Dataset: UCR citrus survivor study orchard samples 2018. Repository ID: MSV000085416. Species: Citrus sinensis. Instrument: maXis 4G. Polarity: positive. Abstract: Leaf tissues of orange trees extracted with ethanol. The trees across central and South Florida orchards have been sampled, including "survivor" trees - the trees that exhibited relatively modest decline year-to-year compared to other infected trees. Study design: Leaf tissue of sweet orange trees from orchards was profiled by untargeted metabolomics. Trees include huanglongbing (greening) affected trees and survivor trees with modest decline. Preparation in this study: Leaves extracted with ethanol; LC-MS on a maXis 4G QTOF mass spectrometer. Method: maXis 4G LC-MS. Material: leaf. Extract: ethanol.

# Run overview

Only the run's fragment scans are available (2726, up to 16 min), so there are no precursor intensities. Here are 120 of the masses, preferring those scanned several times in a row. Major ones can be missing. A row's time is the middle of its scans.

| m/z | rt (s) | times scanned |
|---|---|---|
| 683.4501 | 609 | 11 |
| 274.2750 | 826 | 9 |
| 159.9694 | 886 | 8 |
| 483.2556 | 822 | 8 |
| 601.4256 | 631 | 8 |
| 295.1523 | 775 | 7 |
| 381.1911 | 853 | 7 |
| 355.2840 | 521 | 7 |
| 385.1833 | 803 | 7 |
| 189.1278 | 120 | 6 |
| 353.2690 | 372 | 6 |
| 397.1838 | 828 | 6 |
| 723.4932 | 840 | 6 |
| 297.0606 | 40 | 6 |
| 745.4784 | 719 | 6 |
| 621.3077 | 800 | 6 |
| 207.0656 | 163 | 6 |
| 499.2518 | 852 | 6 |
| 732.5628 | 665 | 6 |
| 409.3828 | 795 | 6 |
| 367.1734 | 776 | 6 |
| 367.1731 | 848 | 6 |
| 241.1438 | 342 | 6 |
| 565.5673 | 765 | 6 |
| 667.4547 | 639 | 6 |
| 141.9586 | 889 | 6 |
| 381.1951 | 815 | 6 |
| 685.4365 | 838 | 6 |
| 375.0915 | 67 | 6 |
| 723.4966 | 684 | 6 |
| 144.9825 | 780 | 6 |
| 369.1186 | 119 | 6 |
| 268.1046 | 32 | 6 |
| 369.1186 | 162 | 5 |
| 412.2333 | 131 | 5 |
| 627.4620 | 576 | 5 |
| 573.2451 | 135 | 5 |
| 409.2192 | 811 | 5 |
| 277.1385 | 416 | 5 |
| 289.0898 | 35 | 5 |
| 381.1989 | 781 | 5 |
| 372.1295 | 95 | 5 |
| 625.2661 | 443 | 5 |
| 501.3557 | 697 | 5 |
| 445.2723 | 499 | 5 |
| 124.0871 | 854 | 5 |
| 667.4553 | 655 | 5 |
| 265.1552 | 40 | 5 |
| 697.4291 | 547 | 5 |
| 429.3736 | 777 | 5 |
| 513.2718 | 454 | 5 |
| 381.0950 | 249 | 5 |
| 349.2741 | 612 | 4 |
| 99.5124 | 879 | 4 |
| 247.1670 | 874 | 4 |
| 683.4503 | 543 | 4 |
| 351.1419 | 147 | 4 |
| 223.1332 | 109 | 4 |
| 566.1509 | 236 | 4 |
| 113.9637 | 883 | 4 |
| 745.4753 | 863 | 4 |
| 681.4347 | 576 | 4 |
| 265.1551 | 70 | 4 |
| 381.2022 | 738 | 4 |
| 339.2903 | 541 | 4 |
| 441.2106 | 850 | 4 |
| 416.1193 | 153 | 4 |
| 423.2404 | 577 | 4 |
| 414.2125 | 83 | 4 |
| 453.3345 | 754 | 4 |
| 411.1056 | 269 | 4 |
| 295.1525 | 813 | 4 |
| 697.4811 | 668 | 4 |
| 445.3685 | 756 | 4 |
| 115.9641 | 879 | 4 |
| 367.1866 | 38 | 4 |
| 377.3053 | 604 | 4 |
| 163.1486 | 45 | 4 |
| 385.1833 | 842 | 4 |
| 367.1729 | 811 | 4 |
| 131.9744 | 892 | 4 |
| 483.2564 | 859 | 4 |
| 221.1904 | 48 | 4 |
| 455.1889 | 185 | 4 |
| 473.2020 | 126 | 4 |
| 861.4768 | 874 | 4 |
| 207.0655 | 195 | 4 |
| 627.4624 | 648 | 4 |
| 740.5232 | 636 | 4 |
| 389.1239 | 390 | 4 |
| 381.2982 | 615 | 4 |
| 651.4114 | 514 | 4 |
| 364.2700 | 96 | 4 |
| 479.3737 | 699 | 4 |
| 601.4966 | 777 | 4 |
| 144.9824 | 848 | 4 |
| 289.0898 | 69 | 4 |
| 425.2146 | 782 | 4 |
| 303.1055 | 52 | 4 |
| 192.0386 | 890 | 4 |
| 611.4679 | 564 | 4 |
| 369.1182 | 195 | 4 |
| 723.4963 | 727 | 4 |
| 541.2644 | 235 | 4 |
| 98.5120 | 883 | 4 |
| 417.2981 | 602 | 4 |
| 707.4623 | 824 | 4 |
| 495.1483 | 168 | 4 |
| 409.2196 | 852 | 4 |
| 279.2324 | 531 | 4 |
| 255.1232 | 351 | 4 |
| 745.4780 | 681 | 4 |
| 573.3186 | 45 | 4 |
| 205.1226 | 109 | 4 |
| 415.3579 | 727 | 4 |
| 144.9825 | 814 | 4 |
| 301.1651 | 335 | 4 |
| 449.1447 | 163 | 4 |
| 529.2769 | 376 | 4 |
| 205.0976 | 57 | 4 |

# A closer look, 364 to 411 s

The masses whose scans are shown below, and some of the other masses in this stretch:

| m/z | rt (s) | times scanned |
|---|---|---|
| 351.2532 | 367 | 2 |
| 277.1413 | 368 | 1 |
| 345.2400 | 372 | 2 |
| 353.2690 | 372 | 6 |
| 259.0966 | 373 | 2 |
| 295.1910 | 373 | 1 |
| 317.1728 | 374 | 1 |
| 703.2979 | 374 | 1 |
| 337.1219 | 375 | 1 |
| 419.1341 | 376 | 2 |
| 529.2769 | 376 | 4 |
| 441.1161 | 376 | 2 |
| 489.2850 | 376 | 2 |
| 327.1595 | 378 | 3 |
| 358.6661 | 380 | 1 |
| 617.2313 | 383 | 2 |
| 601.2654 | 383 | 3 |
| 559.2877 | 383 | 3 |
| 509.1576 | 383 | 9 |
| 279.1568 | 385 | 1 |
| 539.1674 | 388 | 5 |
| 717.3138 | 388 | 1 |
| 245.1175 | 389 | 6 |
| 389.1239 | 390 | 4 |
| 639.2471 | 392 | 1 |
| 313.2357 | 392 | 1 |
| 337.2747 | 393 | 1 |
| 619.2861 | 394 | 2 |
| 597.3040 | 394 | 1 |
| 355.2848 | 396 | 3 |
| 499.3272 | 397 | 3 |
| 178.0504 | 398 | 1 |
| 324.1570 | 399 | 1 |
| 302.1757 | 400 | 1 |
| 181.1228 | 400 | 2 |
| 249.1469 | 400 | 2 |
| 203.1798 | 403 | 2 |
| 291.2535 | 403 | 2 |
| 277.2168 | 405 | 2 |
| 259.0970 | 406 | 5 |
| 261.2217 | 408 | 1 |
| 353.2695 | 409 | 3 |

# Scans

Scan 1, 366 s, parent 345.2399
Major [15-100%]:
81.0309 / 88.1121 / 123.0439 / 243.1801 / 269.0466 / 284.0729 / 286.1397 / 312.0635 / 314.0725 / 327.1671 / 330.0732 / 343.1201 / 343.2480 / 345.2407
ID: Tentative composition C20H34NaO3+. A better scan would help confirm this. Much of the strong signal is not assigned to this ion.

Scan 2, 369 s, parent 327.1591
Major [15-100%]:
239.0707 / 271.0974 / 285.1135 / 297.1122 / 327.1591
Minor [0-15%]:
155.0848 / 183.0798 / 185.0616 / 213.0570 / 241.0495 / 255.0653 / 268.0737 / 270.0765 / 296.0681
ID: C20H23O4+; most likely C20H22O4 as [M+H]+. No structure assigned. Confidence 0.95.
Chance of each structure for C20H22O4 [M+H]+: Dentatin, C=CC(C)(C)c1c2c(c(OC)c3ccc(=O)oc13)C=CC(C)(C)O2: 0.19; C=CC(C)(C)c1c(OC)c2c(c3ccc(=O)oc13)OC(C)(C)C=C2: 0.08; not listed: 0.73
Fragment ions: 155.0848 = C12H11+; 183.0798 = C13H11O+; 239.0707 = C15H11O3+; 241.0495 = C14H9O4+; 255.0653 = C15H11O4+; 271.0974 = C16H15O4+; 285.1135 = C17H17O4+; 297.1122 = C18H17O4+; 327.1591 = C20H23O4+ (precursor)

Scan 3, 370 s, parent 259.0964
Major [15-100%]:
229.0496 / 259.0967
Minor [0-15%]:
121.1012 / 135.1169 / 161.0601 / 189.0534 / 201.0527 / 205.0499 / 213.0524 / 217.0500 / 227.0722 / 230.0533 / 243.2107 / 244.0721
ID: C15H15O4+; most likely C15H14O4 as [M+H]+. No structure assigned. Confidence 0.88.
Chance of each structure for C15H14O4 [M+H]+: Xanthoxyletin, COc1c2c(cc3oc(=O)ccc13)OC(C)(C)C=C2: 0.24; 5-Methoxyseselin, COc1cc2c(c3oc(=O)ccc13)C=CC(C)(C)O2: 0.07; not listed: 0.69
Fragment ions: 161.0601 = C10H9O2+; 205.0499 = C11H9O4+; 217.0500 = C12H9O4+; 229.0496 = C13H9O4+; 259.0967 = C15H15O4+ (precursor)

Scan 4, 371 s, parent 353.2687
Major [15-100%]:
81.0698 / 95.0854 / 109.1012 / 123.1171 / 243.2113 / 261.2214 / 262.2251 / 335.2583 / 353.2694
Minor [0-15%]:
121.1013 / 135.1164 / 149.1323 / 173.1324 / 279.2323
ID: Ion formula C21H37O4+; adduct and structure open. Confidence 1.00. Likely class: Fatty Acyls.
Fragment ions: 81.0698 = C6H9+; 95.0854 = C7H11+; 109.1012 = C8H13+; 121.1013 = C9H13+; 123.1171 = C9H15+; 135.1164 = C10H15+; 149.1323 = C11H17+; 173.1324 = C13H17+; 243.2113 = C18H27+; 261.2214 = C18H29O+; 279.2323 = C18H31O2+; 335.2583 = C21H35O3+; 353.2694 = C21H37O4+ (precursor)

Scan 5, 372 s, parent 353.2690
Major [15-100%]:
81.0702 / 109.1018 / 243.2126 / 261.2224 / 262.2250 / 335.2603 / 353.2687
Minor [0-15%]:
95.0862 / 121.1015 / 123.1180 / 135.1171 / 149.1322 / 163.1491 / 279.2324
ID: Ion formula C21H37O4+; adduct and structure open. Confidence 1.00. Likely class: Fatty Acyls.
Fragment ions: 81.0702 = C6H9+; 95.0862 = C7H11+; 109.1018 = C8H13+; 121.1015 = C9H13+; 135.1171 = C10H15+; 149.1322 = C11H17+; 163.1491 = C12H19+; 261.2224 = C18H29O+; 279.2324 = C18H31O2+; 353.2687 = C21H37O4+ (precursor)

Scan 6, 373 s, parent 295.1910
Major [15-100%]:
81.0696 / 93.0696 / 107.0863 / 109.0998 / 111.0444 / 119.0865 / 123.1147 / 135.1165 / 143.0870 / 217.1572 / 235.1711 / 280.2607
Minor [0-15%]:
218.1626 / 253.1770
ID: Tentative composition C17H27O4+. A better scan would help confirm this.

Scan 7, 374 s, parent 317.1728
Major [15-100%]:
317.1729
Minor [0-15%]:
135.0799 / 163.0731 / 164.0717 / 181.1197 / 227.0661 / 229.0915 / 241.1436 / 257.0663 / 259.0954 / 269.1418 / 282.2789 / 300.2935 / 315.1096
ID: Tentative composition C17H26NaO4+.

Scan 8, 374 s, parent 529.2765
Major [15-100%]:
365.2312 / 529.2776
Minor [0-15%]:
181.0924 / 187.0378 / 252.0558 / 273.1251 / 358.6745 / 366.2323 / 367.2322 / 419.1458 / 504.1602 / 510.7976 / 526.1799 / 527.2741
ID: Tentative composition C28H42NaO8+. A better scan would help confirm this. Confidence 0.78.
Chance of each structure for C28H42O8 [M+Na]+: C=C1CC2OC3C4C(CC(C)C(OC(=O)CCC)C24)C(C)COC3(C)C(OC(C)=O)CC1OC(C)=O: 0.14; klyxumollin A, C=C1C(OC(C)=O)C(OC(C)=O)C(C(C)C)C2C1C1CC(C)C(=O)CCC(C)(OC(=O)CCC)C2O1: 0.06; not listed: 0.80
Fragment ions: 187.0378 = C9H8NaO3+; 365.2312 = C19H34NaO5+; 367.2322 = C17H35O8+

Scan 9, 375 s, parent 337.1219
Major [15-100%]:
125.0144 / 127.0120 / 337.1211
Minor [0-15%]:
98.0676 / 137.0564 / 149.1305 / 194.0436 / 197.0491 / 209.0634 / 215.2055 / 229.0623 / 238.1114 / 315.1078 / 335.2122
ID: Ion formula C19H18ClN4+; adduct and structure open. A better scan would help confirm this.

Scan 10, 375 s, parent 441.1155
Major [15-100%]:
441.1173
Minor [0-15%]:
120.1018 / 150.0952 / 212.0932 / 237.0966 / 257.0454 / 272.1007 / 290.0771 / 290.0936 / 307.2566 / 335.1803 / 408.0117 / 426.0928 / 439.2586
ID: Tentative composition C21H22NaO9+.

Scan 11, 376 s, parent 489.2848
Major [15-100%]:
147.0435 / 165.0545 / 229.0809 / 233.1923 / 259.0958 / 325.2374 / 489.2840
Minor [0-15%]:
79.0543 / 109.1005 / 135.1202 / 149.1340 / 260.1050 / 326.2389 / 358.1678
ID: Tentative composition C28H41O7+. Confidence 0.58.
Fragment ions: 79.0543 = C6H7+; 109.1005 = C8H13+; 147.0435 = C9H7O2+; 165.0545 = C9H9O3+; 259.0958 = C15H15O4+; 325.2374 = C19H33O4+; 489.2840 = C28H41O7+ (precursor)

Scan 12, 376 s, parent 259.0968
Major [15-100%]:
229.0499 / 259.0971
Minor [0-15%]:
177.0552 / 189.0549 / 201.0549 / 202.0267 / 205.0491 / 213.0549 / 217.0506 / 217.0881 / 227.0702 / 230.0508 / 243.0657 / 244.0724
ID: Ion formula C15H15O4+; adduct and structure open. Confidence 1.00. Likely class: Coumarins and derivatives.
Fragment ions: 177.0552 = C10H9O3+; 189.0549 = C11H9O3+; 201.0549 = C12H9O3+; 202.0267 = C11H6O4+•; 205.0491 = C11H9O4+; 213.0549 = C13H9O3+; 217.0506 = C12H9O4+; 227.0702 = C14H11O3+; 229.0499 = C13H9O4+; 243.0657 = C14H11O4+; 244.0724 = C14H12O4+•; 259.0971 = C15H15O4+ (precursor)

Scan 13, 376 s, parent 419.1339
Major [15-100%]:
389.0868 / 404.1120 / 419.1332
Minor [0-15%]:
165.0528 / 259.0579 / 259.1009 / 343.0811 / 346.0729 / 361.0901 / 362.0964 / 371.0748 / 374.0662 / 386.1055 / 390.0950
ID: C21H23O9+; most likely C21H22O9 as [M+H]+. No structure assigned. Confidence 0.92.
Chance of each structure for C21H22O9 [M+H]+: Natsudaidain, COc1ccc(-c2oc3c(OC)c(OC)c(OC)c(OC)c3c(=O)c2O)cc1OC: 0.07; Gardenin A, COc1cc(-c2cc(=O)c3c(O)c(OC)c(OC)c(OC)c3o2)cc(OC)c1OC: 0.06; 8-Hydroxy-3,5,7,3',4',5'-hexamethoxyflavone, COc1cc(-c2oc3c(O)c(OC)cc(OC)c3c(=O)c2OC)cc(OC)c1OC: 0.04; 6-Hydroxy-3,3',4',5,7,8-hexamethoxyflavone, COc1ccc(-c2oc3c(OC)c(OC)c(O)c(OC)c3c(=O)c2OC)cc1OC: 0.03; not listed: 0.80
Fragment ions: 343.0811 = C18H15O7+; 389.0868 = C19H17O9+; 390.0950 = C19H18O9+•; 404.1120 = C20H20O9+•; 419.1332 = C21H23O9+ (precursor)

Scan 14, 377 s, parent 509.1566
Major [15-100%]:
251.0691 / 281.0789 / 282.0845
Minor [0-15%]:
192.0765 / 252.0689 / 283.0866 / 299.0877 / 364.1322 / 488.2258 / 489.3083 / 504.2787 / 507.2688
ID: Tentative composition C29H26NaO7+. A better scan would help confirm this. Confidence 0.66.
Fragment ions: 251.0691 = C14H12NaO3+; 281.0789 = C15H14NaO4+

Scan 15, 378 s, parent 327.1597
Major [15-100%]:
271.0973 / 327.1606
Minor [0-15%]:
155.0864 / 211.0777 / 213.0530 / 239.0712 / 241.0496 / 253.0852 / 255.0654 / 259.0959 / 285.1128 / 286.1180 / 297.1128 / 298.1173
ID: C20H23O4+; most likely C20H22O4 as [M+H]+. No structure assigned. Confidence 0.97.
Chance of each structure for C20H22O4 [M+H]+: Dentatin, C=CC(C)(C)c1c2c(c(OC)c3ccc(=O)oc13)C=CC(C)(C)O2: 0.29; C=CC(C)(C)c1c(OC)c2c(c3ccc(=O)oc13)OC(C)(C)C=C2: 0.17; not listed: 0.54
Fragment ions: 155.0864 = C12H11+; 239.0712 = C15H11O3+; 241.0496 = C14H9O4+; 253.0852 = C16H13O3+; 255.0654 = C15H11O4+; 259.0959 = C15H15O4+; 271.0973 = C16H15O4+; 285.1128 = C17H17O4+; 297.1128 = C18H17O4+

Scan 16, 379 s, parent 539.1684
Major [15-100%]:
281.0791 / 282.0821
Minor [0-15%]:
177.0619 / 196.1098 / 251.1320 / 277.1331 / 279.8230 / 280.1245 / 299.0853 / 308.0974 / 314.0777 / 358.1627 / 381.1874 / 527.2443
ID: Ion formula C30H28NaO8+; adduct and structure open. Confidence 0.95.
Fragment ions: 281.0791 = C15H14NaO4+

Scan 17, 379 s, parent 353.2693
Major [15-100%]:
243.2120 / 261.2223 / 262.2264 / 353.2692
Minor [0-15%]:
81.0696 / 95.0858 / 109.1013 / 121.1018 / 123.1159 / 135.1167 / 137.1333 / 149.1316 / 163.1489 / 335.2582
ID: Ion formula C21H37O4+; adduct and structure open. Confidence 1.00. Likely class: Fatty Acyls.
Fragment ions: 81.0696 = C6H9+; 95.0858 = C7H11+; 109.1013 = C8H13+; 121.1018 = C9H13+; 135.1167 = C10H15+; 137.1333 = C10H17+; 163.1489 = C12H19+; 243.2120 = C18H27+; 261.2223 = C18H29O+; 335.2582 = C21H35O3+; 353.2692 = C21H37O4+ (precursor)

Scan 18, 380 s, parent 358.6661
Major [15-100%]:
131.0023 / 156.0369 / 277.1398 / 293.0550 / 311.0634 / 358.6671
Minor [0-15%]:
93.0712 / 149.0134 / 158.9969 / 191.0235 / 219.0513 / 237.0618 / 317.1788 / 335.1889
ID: No confident formula. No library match.

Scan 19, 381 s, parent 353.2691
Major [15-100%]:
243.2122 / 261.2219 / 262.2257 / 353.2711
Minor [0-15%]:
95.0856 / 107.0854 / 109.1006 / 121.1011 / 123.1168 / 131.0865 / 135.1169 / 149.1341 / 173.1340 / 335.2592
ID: Ion formula C21H37O4+; adduct and structure open. Confidence 1.00. Likely class: Fatty Acyls.
Fragment ions: 95.0856 = C7H11+; 107.0854 = C8H11+; 109.1006 = C8H13+; 121.1011 = C9H13+; 123.1168 = C9H15+; 131.0865 = C10H11+; 135.1169 = C10H15+; 261.2219 = C18H29O+; 335.2592 = C21H35O3+; 353.2711 = C21H37O4+ (precursor)

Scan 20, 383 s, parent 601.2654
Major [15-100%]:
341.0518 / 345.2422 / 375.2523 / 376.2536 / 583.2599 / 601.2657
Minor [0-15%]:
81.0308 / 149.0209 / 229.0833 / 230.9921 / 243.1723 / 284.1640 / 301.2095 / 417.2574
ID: Tentative composition C27H46NaO11S+. A better scan would help confirm this. Confidence 0.80.
Fragment ions: 81.0308 = C3H6NaO+; 149.0209 = C6H6NaO3+; 229.0833 = C12H14NaO3+; 243.1723 = C15H24NaO+; 341.0518 = C9H18NaO10S+; 345.2422 = C22H33O3+; 601.2657 = C27H46NaO11S+ (precursor)

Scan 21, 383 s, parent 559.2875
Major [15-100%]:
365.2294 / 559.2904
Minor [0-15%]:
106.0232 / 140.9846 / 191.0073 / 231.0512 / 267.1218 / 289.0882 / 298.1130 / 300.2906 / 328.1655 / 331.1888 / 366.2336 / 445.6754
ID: Tentative composition C29H44NaO9+. A better scan would help confirm this.

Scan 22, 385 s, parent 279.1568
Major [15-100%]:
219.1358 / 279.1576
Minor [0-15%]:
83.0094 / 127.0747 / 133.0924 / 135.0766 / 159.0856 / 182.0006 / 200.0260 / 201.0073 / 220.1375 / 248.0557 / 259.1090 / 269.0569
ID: C14H24NaO4+; most likely C14H24O4 as [M+Na]+. No structure assigned. Confidence 0.78.
Fragment ions: 127.0747 = C7H11O2+; 219.1358 = C12H20NaO2+; 279.1576 = C14H24NaO4+ (precursor)

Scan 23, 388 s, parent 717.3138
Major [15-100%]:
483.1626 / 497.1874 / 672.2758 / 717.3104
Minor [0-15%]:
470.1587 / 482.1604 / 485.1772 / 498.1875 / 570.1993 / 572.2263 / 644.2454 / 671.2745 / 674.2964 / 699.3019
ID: Level 4: C39H45FN4O6S | [M+H]+.
Fragment ions: 644.2454 = C35H37FN4O5S+•; 672.2758 = C37H41FN4O5S+•; 699.3019 = C39H44FN4O5S+; 717.3104 = C39H46FN4O6S+ (precursor)

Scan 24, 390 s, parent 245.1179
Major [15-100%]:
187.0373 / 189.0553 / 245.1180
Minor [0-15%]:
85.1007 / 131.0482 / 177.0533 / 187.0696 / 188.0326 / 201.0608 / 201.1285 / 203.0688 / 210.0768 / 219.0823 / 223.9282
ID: C15H17O3+; most likely C15H16O3 as [M+H]+. No structure assigned. Confidence 0.95. Likely class: Coumarins and derivatives.
Chance of each structure for C15H16O3 [M+H]+: Osthole, COc1ccc2ccc(=O)oc2c1CC=C(C)C: 0.34; not listed: 0.66
Fragment ions: 189.0553 = C11H9O3+; 201.1285 = C14H17O+; 245.1180 = C15H17O3+ (precursor)

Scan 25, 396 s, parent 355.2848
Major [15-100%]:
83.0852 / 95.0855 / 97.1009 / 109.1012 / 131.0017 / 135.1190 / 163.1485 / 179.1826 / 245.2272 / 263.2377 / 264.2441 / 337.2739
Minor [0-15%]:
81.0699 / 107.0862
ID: [M+H]+ of C21H38O4. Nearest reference: MG 18:2; the fit is partial. The chain is known only by its carbons and double bonds.
Fragment ions: 81.0699 = C6H9+; 83.0852 = C6H11+; 95.0855 = C7H11+; 97.1009 = C7H13+; 107.0862 = C8H11+; 109.1012 = C8H13+; 163.1485 = C12H19+; 245.2272 = C18H29+; 263.2377 = C18H31O+; 337.2739 = C21H37O3+

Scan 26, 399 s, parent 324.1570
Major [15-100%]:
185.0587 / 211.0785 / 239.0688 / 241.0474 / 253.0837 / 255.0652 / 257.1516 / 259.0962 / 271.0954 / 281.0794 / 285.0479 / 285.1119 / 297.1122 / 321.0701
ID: Ion formula C18H23NNaO3+; adduct and structure open. Another ion of the same compound would help confirm this.

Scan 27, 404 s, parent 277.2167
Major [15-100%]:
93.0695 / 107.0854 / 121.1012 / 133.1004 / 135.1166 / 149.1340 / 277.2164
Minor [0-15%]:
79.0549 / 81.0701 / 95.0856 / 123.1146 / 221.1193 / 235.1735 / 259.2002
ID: Ion formula C18H29O2+; adduct and structure open. Confidence 1.00. Likely class: Fatty Acyls.
Fragment ions: 79.0549 = C6H7+; 81.0701 = C6H9+; 93.0695 = C7H9+; 95.0856 = C7H11+; 107.0854 = C8H11+; 121.1012 = C9H13+; 133.1004 = C10H13+; 135.1166 = C10H15+; 277.2164 = C18H29O2+ (precursor)

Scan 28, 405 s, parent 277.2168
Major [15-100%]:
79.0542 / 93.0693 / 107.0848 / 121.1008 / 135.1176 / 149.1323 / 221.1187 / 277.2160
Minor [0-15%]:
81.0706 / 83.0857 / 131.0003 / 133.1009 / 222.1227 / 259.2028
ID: Ion formula C18H29O2+; adduct and structure open. Confidence 1.00.
Fragment ions: 79.0542 = C6H7+; 81.0706 = C6H9+; 83.0857 = C6H11+; 93.0693 = C7H9+; 107.0848 = C8H11+; 121.1008 = C9H13+; 133.1009 = C10H13+; 135.1176 = C10H15+; 149.1323 = C11H17+; 277.2160 = C18H29O2+ (precursor)

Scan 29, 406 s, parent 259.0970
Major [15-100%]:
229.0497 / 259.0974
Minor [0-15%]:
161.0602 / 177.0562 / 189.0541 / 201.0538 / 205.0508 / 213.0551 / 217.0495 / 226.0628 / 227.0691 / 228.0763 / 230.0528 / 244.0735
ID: C15H15O4+; most likely C15H14O4 as [M+H]+. No structure assigned. Confidence 0.91. Likely class: Coumarins and derivatives.
Chance of each structure for C15H14O4 [M+H]+: Xanthoxyletin, COc1c2c(cc3oc(=O)ccc13)OC(C)(C)C=C2: 0.24; 5-Methoxyseselin, COc1cc2c(c3oc(=O)ccc13)C=CC(C)(C)O2: 0.07; not listed: 0.69
Fragment ions: 161.0602 = C10H9O2+; 189.0541 = C11H9O3+; 205.0508 = C11H9O4+; 213.0551 = C13H9O3+; 217.0495 = C12H9O4+; 229.0497 = C13H9O4+; 244.0735 = C14H12O4+•; 259.0974 = C15H15O4+ (precursor)

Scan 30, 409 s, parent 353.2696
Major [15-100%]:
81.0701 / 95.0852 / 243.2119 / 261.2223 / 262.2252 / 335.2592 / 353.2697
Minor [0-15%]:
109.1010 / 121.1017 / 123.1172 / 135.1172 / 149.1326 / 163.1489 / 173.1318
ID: C21H37O4+; most likely C21H36O4 as [M+H]+. No structure assigned. Confidence 1.00. Likely class: Fatty Acyls.
Fragment ions: 81.0701 = C6H9+; 95.0852 = C7H11+; 109.1010 = C8H13+; 121.1017 = C9H13+; 123.1172 = C9H15+; 135.1172 = C10H15+; 149.1326 = C11H17+; 163.1489 = C12H19+; 173.1318 = C13H17+; 243.2119 = C18H27+; 261.2223 = C18H29O+; 335.2592 = C21H35O3+; 353.2697 = C21H37O4+ (precursor)

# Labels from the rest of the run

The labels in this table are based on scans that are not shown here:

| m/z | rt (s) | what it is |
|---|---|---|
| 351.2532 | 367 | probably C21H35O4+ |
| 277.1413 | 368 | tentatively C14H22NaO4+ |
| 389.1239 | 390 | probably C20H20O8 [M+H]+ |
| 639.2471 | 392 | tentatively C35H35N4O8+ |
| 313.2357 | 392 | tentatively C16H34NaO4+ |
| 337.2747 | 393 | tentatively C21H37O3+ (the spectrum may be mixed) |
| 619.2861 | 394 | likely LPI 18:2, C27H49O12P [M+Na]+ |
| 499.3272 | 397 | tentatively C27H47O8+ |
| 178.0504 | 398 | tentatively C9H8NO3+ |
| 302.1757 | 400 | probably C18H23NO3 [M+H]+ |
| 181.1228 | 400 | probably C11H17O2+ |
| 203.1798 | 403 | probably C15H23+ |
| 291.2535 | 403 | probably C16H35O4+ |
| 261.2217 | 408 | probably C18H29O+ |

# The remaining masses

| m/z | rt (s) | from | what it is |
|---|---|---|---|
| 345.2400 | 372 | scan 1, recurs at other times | tentatively C20H34NaO3+ (the spectrum may be mixed) (perhaps background, or a peak's tail) |
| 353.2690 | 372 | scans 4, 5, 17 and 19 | C21H37O4+ |
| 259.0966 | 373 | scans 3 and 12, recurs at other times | probably C15H14O4 [M+H]+ (perhaps background, or a peak's tail) |
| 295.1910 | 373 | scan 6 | tentatively C17H27O4+ |
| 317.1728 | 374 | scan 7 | tentatively C17H26NaO4+ |
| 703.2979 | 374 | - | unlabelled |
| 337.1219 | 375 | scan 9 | probably C19H18ClN4+ |
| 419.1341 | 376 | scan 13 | probably C21H22O9 [M+H]+ |
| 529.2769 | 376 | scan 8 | tentatively C28H42NaO8+ |
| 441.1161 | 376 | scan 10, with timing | probably [M+Na]+ of the molecule that gives 419.1341 (C21H22O9) |
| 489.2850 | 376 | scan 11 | tentatively C28H41O7+ |
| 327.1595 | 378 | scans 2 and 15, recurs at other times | probably C20H22O4 [M+H]+ (perhaps background, or a peak's tail) |
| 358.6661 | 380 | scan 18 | unlabelled |
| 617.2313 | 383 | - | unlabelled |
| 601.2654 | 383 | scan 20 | tentatively C27H46NaO11S+ |
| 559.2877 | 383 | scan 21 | tentatively C29H44NaO9+ |
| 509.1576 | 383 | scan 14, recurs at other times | tentatively C29H26NaO7+ (perhaps background, or a peak's tail) |
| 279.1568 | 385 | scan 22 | probably C14H24O4 [M+Na]+ |
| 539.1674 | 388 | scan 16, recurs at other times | C30H28NaO8+ (perhaps background, or a peak's tail) |
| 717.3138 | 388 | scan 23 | probably C39H45FN4O6S [M+H]+ |
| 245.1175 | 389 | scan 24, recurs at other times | probably C15H16O3 [M+H]+ (perhaps background, or a peak's tail) |
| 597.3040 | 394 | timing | probably [M+H]+ of the molecule that gives 619.2861 (likely LPI 18:2) |
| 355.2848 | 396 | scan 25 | tentatively MG 18:2 or an isomer, C21H38O4 [M+H]+ |
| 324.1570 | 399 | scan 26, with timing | probably [M+Na]+ of the molecule that gives 302.1757 (C18H23NO3) |
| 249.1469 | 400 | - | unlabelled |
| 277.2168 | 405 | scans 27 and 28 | C18H29O2+ |
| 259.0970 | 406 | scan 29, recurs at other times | probably C15H14O4 [M+H]+ (perhaps background, or a peak's tail) |
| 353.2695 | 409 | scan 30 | probably C21H36O4 [M+H]+ |

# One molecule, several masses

- At 376 s, 2 masses probably come from one molecule, C21H22O9: 419.1341 [M+H]+ and 441.1161 [M+Na]+.
- At 394 s, 2 masses probably come from one molecule, likely LPI 18:2 (C27H49O12P): 619.2861 [M+Na]+ and 597.3040 [M+H]+.
- At 400 s, 2 masses probably come from one molecule, C18H23NO3: 302.1757 [M+H]+ and 324.1570 [M+Na]+.